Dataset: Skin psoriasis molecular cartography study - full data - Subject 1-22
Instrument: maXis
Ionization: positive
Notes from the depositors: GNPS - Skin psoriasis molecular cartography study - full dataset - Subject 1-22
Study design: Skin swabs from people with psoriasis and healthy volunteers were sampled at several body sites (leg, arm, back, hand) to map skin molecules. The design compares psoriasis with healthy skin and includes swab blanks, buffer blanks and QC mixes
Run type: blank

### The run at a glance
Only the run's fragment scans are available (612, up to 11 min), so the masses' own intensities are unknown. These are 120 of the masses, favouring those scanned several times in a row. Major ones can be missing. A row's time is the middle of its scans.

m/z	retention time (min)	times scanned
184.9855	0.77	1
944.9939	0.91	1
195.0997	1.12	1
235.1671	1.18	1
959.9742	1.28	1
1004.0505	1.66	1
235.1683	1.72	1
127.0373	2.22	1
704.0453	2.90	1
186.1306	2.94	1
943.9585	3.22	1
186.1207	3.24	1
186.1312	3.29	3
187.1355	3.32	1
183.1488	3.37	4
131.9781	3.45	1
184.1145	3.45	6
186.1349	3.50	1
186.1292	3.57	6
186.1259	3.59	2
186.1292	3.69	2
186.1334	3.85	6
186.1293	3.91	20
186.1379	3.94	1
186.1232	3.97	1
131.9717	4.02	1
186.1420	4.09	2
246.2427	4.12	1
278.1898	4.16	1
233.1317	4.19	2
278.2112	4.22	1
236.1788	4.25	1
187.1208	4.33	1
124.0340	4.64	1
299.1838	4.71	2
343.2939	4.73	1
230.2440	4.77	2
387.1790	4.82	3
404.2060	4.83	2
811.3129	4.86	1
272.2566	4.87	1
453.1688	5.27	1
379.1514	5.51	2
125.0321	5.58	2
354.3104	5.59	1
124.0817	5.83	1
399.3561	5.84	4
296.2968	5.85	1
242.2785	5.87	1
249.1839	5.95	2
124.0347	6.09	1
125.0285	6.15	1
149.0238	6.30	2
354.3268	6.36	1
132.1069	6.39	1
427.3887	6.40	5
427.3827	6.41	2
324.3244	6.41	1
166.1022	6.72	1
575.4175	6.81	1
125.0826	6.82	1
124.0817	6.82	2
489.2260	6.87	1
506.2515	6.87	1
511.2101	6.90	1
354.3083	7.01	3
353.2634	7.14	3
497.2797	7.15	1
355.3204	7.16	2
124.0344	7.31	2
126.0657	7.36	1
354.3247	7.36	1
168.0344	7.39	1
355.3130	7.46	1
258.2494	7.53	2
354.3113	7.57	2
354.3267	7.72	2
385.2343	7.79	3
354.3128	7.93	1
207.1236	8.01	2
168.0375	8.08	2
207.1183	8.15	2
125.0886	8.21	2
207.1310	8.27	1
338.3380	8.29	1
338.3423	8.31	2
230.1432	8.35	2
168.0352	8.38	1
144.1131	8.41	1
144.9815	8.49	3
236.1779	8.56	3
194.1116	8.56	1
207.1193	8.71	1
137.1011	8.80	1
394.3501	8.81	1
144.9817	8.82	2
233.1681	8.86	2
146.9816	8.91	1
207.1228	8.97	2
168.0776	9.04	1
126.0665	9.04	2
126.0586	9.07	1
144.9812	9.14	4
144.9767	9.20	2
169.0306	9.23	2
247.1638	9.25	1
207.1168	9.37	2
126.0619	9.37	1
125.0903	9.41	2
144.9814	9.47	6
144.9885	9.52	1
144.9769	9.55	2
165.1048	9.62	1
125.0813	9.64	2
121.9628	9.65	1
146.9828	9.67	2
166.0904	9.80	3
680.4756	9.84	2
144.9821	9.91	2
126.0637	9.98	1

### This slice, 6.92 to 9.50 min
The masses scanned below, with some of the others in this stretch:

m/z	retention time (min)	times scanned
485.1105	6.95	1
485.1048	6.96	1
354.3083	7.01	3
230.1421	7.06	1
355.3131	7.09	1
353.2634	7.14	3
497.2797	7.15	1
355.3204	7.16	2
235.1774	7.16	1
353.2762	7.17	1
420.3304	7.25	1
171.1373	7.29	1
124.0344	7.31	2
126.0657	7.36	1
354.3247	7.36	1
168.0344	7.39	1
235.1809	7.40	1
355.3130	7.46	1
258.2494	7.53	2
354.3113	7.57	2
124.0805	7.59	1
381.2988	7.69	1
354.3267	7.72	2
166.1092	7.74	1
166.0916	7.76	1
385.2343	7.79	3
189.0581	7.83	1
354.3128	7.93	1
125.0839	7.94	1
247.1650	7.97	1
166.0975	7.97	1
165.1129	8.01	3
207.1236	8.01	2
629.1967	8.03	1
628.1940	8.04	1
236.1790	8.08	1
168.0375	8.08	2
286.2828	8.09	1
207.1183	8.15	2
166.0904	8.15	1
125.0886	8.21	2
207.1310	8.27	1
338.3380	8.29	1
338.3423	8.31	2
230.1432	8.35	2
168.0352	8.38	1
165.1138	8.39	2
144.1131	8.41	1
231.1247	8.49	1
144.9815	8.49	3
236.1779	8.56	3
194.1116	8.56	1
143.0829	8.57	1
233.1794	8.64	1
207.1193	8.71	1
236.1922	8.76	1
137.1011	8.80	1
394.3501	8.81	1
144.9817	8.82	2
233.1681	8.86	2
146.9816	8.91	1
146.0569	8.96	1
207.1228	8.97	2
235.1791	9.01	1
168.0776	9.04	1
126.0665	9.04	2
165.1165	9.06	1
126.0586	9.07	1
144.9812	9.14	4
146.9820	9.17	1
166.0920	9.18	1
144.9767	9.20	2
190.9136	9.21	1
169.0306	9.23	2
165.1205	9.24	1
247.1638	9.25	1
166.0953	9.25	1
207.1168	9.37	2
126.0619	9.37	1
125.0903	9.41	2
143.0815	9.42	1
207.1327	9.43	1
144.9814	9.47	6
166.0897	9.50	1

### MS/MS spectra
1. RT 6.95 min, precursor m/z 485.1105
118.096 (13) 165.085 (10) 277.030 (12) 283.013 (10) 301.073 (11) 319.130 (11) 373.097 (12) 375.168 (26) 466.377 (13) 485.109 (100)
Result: Ion formula probably C23H21F3N2NaO3S+. Another ion of the same compound would help confirm this.

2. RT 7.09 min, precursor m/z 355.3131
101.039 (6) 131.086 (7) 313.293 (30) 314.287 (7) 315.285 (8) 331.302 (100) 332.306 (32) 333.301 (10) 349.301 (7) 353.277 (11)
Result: Fragments with one fitting formula: 131.086 C10H11+, 101.039 C8H5+.

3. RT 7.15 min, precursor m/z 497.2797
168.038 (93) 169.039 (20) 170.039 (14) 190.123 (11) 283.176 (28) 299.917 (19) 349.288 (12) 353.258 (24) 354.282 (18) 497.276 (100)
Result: Composition C28H43NaO4P+; not identified further. Another ion of the same compound would help confirm this.

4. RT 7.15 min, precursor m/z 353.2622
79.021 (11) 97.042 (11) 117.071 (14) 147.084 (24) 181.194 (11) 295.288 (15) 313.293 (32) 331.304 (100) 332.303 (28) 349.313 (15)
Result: Fragments with one fitting formula: 117.071 C9H9+.

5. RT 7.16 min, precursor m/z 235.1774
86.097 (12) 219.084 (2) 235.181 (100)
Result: Ion C14H23N2O+, likely [M+H]+ of C14H22N2O; structure open.
Fragment ions: 235.181 = C14H23N2O+ precursor | 86.097 = C5H12N+

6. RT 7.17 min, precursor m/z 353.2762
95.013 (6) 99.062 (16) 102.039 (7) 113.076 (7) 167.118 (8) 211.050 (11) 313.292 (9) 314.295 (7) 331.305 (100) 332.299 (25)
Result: Fragments with one fitting formula: 95.013 C5H3O2+.

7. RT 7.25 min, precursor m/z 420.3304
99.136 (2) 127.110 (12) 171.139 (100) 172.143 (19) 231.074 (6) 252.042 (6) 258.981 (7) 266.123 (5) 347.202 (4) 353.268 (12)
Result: Formula candidates: C22H46NO6+ 0.34. Fragments with one fitting formula: 171.139 C10H19O2+.

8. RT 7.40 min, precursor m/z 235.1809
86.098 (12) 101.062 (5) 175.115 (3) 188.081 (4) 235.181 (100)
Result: Ion formula probably C14H23N2O+. A better scan would help confirm this.

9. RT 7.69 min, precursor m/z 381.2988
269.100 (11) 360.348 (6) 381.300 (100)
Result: Composition C21H42NaO4+; not identified further. Another ion of the same compound would help confirm this.

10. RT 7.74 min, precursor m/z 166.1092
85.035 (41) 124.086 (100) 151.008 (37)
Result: Ion formula probably C7H12N5+.
Fragment ions: 124.086 = C6H10N3+ (loss of CH2N2)
Chance of each structure for C7H11N5 [M+H]+: 2-(4,6-dimethylpyrimidin-2-yl)guanidine, Cc1cc(C)nc(N=C(N)N)n1 15% | something else 85%

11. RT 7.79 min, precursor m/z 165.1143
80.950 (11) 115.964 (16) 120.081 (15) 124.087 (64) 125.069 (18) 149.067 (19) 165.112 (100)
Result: Ion formula probably C8H13N4+. A better scan would help confirm this.

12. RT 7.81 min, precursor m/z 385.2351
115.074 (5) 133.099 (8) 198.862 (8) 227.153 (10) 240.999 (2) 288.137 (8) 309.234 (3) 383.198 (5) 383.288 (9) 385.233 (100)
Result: Ion formula probably C22H34NaO4+. A better scan would help confirm this.

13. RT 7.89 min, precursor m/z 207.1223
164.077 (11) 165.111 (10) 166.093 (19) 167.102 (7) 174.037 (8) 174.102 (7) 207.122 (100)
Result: Ion formula probably C10H15N4O+. A better scan would help confirm this.

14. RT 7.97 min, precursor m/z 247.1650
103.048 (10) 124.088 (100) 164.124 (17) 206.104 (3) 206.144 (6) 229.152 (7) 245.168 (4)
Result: Ion formula probably C11H23N2O4+.

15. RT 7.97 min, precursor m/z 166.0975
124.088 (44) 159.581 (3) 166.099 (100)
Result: Ion formula probably C8H12N3O+. A better scan would help confirm this.

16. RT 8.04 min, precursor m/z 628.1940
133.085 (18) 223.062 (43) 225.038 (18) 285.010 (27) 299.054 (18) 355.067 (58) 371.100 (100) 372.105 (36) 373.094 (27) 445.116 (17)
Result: Reads as siloxane background ion. A better scan would help confirm this.

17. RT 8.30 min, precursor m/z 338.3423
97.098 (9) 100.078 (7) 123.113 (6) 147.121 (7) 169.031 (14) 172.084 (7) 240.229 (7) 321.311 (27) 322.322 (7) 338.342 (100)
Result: Ion formula probably C22H44NO+.

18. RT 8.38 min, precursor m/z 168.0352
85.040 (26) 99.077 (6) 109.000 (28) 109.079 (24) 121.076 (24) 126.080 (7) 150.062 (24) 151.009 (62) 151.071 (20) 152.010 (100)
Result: Precursor loses NH3 to 151.009.

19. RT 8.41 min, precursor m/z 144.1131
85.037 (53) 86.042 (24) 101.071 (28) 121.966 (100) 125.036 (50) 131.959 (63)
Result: Ion formula probably C6H14N3O+. Another ion of the same compound would help confirm this. Some main peaks are unassigned, so the spectrum may be mixed.

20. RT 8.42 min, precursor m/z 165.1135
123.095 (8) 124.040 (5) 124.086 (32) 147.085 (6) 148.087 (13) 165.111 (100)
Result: Formula candidates: C8H13N4+ 0.89. Top candidate: [M+H]+ of C8H12N4. If C8H13N4+: fragment formulas: 148.087 C8H10N3+, 124.086 C6H10N3+. Precursor loses NH3 to 148.087.

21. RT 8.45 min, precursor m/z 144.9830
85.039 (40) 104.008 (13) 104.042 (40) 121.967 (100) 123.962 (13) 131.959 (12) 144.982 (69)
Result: Ion formula probably C5H2N2NaS+. A better scan would help confirm this. Some main peaks are unassigned, so the spectrum may be mixed.

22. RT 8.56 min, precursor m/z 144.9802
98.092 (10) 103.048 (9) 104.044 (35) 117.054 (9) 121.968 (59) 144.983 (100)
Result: Ion formula probably C2H7ClO3P+. A better scan would help confirm this.

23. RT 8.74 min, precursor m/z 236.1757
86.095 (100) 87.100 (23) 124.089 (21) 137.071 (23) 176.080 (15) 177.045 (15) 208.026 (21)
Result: Formula candidates: C13H22N3O+ 0.28. Fragments with one fitting formula: 86.095 C5H12N+. Possible markers: 86.095 (leucine or isoleucine immonium).

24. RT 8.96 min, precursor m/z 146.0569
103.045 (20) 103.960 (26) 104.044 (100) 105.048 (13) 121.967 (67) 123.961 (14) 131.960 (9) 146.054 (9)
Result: Ion formula probably C4H8N3O3+.

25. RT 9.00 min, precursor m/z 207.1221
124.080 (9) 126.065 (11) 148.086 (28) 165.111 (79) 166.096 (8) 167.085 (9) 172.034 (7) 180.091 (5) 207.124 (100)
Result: Ion formula probably C10H15N4O+. A better scan would help confirm this.

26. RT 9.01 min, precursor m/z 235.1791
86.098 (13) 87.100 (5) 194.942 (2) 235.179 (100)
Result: Composition C14H23N2O+; not identified further. A better scan would help confirm this.

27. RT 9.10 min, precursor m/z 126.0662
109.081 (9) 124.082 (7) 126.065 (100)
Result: Ion formula probably C5H8N3O+. A better scan would help confirm this.

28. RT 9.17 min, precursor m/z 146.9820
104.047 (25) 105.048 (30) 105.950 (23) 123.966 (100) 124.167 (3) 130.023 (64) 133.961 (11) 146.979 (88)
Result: Reads as inorganic or metal-containing ion. A better scan would help confirm this.

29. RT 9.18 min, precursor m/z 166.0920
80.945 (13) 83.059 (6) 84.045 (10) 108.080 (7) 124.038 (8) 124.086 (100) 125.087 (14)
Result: Not annotated.

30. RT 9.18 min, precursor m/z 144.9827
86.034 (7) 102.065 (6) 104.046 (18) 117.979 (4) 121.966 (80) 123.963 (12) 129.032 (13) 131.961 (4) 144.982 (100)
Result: Ion formula probably C5H2N2NaS+. A better scan would help confirm this. Some main peaks are unassigned, so the spectrum may be mixed.

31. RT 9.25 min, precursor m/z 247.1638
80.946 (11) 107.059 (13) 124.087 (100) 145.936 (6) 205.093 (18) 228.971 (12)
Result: The ion at 124.087 would be the monomer if this is a proton-bound dimer. Formula candidates: C11H23N2O4+ 0.15.

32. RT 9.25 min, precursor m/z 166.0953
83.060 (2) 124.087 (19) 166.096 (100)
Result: Ion formula probably C6H13N3NaO+.
Fragment ions: 166.096 = C6H13N3NaO+ precursor | 124.087 = C6H10N3+ | 83.060 = C4H7N2+ (loss of C2H6NNaO)

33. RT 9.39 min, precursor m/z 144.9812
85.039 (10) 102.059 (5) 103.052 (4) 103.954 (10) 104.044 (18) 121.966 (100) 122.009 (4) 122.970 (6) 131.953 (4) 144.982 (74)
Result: Ion formula probably C2H7ClO3P+. A better scan would help confirm this. Some main peaks are unassigned, so the spectrum may be mixed.

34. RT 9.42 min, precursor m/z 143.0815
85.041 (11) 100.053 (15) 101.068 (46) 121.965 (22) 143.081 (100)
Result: Ion formula probably C6H11N2O2+. A better scan would help confirm this.

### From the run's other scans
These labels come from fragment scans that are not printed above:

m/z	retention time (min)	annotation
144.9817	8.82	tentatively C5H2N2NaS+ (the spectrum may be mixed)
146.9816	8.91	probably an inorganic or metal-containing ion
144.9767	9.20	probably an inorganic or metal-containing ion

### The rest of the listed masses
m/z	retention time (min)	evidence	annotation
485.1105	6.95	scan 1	tentatively C23H21F3N2NaO3S+
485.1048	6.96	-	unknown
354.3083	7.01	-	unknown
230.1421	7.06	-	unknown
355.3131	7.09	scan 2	unknown
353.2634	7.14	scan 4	unknown
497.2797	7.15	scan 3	probably C28H43NaO4P+
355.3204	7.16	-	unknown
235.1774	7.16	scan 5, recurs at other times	probably C14H22N2O [M+H]+ (perhaps background, or a peak's tail)
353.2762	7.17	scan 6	unknown
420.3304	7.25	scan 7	unknown
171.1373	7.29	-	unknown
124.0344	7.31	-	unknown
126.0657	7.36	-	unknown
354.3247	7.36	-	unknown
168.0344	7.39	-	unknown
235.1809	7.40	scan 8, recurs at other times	tentatively C14H23N2O+ (perhaps background, or a peak's tail)
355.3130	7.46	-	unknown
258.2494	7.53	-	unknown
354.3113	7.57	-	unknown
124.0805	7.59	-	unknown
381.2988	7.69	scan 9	probably C21H42NaO4+
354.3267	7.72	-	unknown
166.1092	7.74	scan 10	tentatively C7H12N5+
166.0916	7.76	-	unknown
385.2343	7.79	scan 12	tentatively C22H34NaO4+
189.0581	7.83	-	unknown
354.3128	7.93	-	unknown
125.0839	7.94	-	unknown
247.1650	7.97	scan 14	tentatively C11H23N2O4+
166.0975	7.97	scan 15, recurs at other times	tentatively C8H12N3O+ (perhaps background, or a peak's tail)
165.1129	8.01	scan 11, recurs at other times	tentatively C8H13N4+ (perhaps background, or a peak's tail)
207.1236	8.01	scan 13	tentatively C10H15N4O+
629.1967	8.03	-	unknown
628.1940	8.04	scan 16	probably a siloxane background ion
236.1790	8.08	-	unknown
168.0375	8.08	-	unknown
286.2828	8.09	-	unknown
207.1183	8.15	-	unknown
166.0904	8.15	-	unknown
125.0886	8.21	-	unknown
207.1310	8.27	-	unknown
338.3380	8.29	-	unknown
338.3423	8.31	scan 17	tentatively C22H44NO+
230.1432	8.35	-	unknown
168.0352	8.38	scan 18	unknown
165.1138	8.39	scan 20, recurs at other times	unknown (perhaps background, or a peak's tail)
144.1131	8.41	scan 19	tentatively C6H14N3O+ (the spectrum may be mixed)
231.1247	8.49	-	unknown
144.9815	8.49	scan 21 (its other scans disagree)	tentatively C5H2N2NaS+ (the spectrum may be mixed)
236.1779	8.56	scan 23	unknown
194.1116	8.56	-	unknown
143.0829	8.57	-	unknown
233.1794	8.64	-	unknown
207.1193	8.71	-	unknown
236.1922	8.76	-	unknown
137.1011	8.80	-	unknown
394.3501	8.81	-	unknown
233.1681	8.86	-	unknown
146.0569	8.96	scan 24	tentatively C4H8N3O3+
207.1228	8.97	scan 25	tentatively C10H15N4O+
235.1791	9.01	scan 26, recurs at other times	probably C14H23N2O+ (perhaps background, or a peak's tail)
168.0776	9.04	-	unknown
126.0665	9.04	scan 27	tentatively C5H8N3O+
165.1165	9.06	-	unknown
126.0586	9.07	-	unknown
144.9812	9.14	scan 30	tentatively C5H2N2NaS+ (the spectrum may be mixed)
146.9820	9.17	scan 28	probably an inorganic or metal-containing ion
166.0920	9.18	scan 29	unknown
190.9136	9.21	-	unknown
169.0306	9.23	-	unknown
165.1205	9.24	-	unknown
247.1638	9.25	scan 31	unknown
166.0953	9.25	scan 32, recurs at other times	tentatively C6H13N3NaO+ (perhaps background, or a peak's tail)
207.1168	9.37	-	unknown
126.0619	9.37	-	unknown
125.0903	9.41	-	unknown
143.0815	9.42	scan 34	tentatively C6H11N2O2+
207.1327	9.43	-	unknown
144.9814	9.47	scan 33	tentatively C2H7ClO3P+ (the spectrum may be mixed)
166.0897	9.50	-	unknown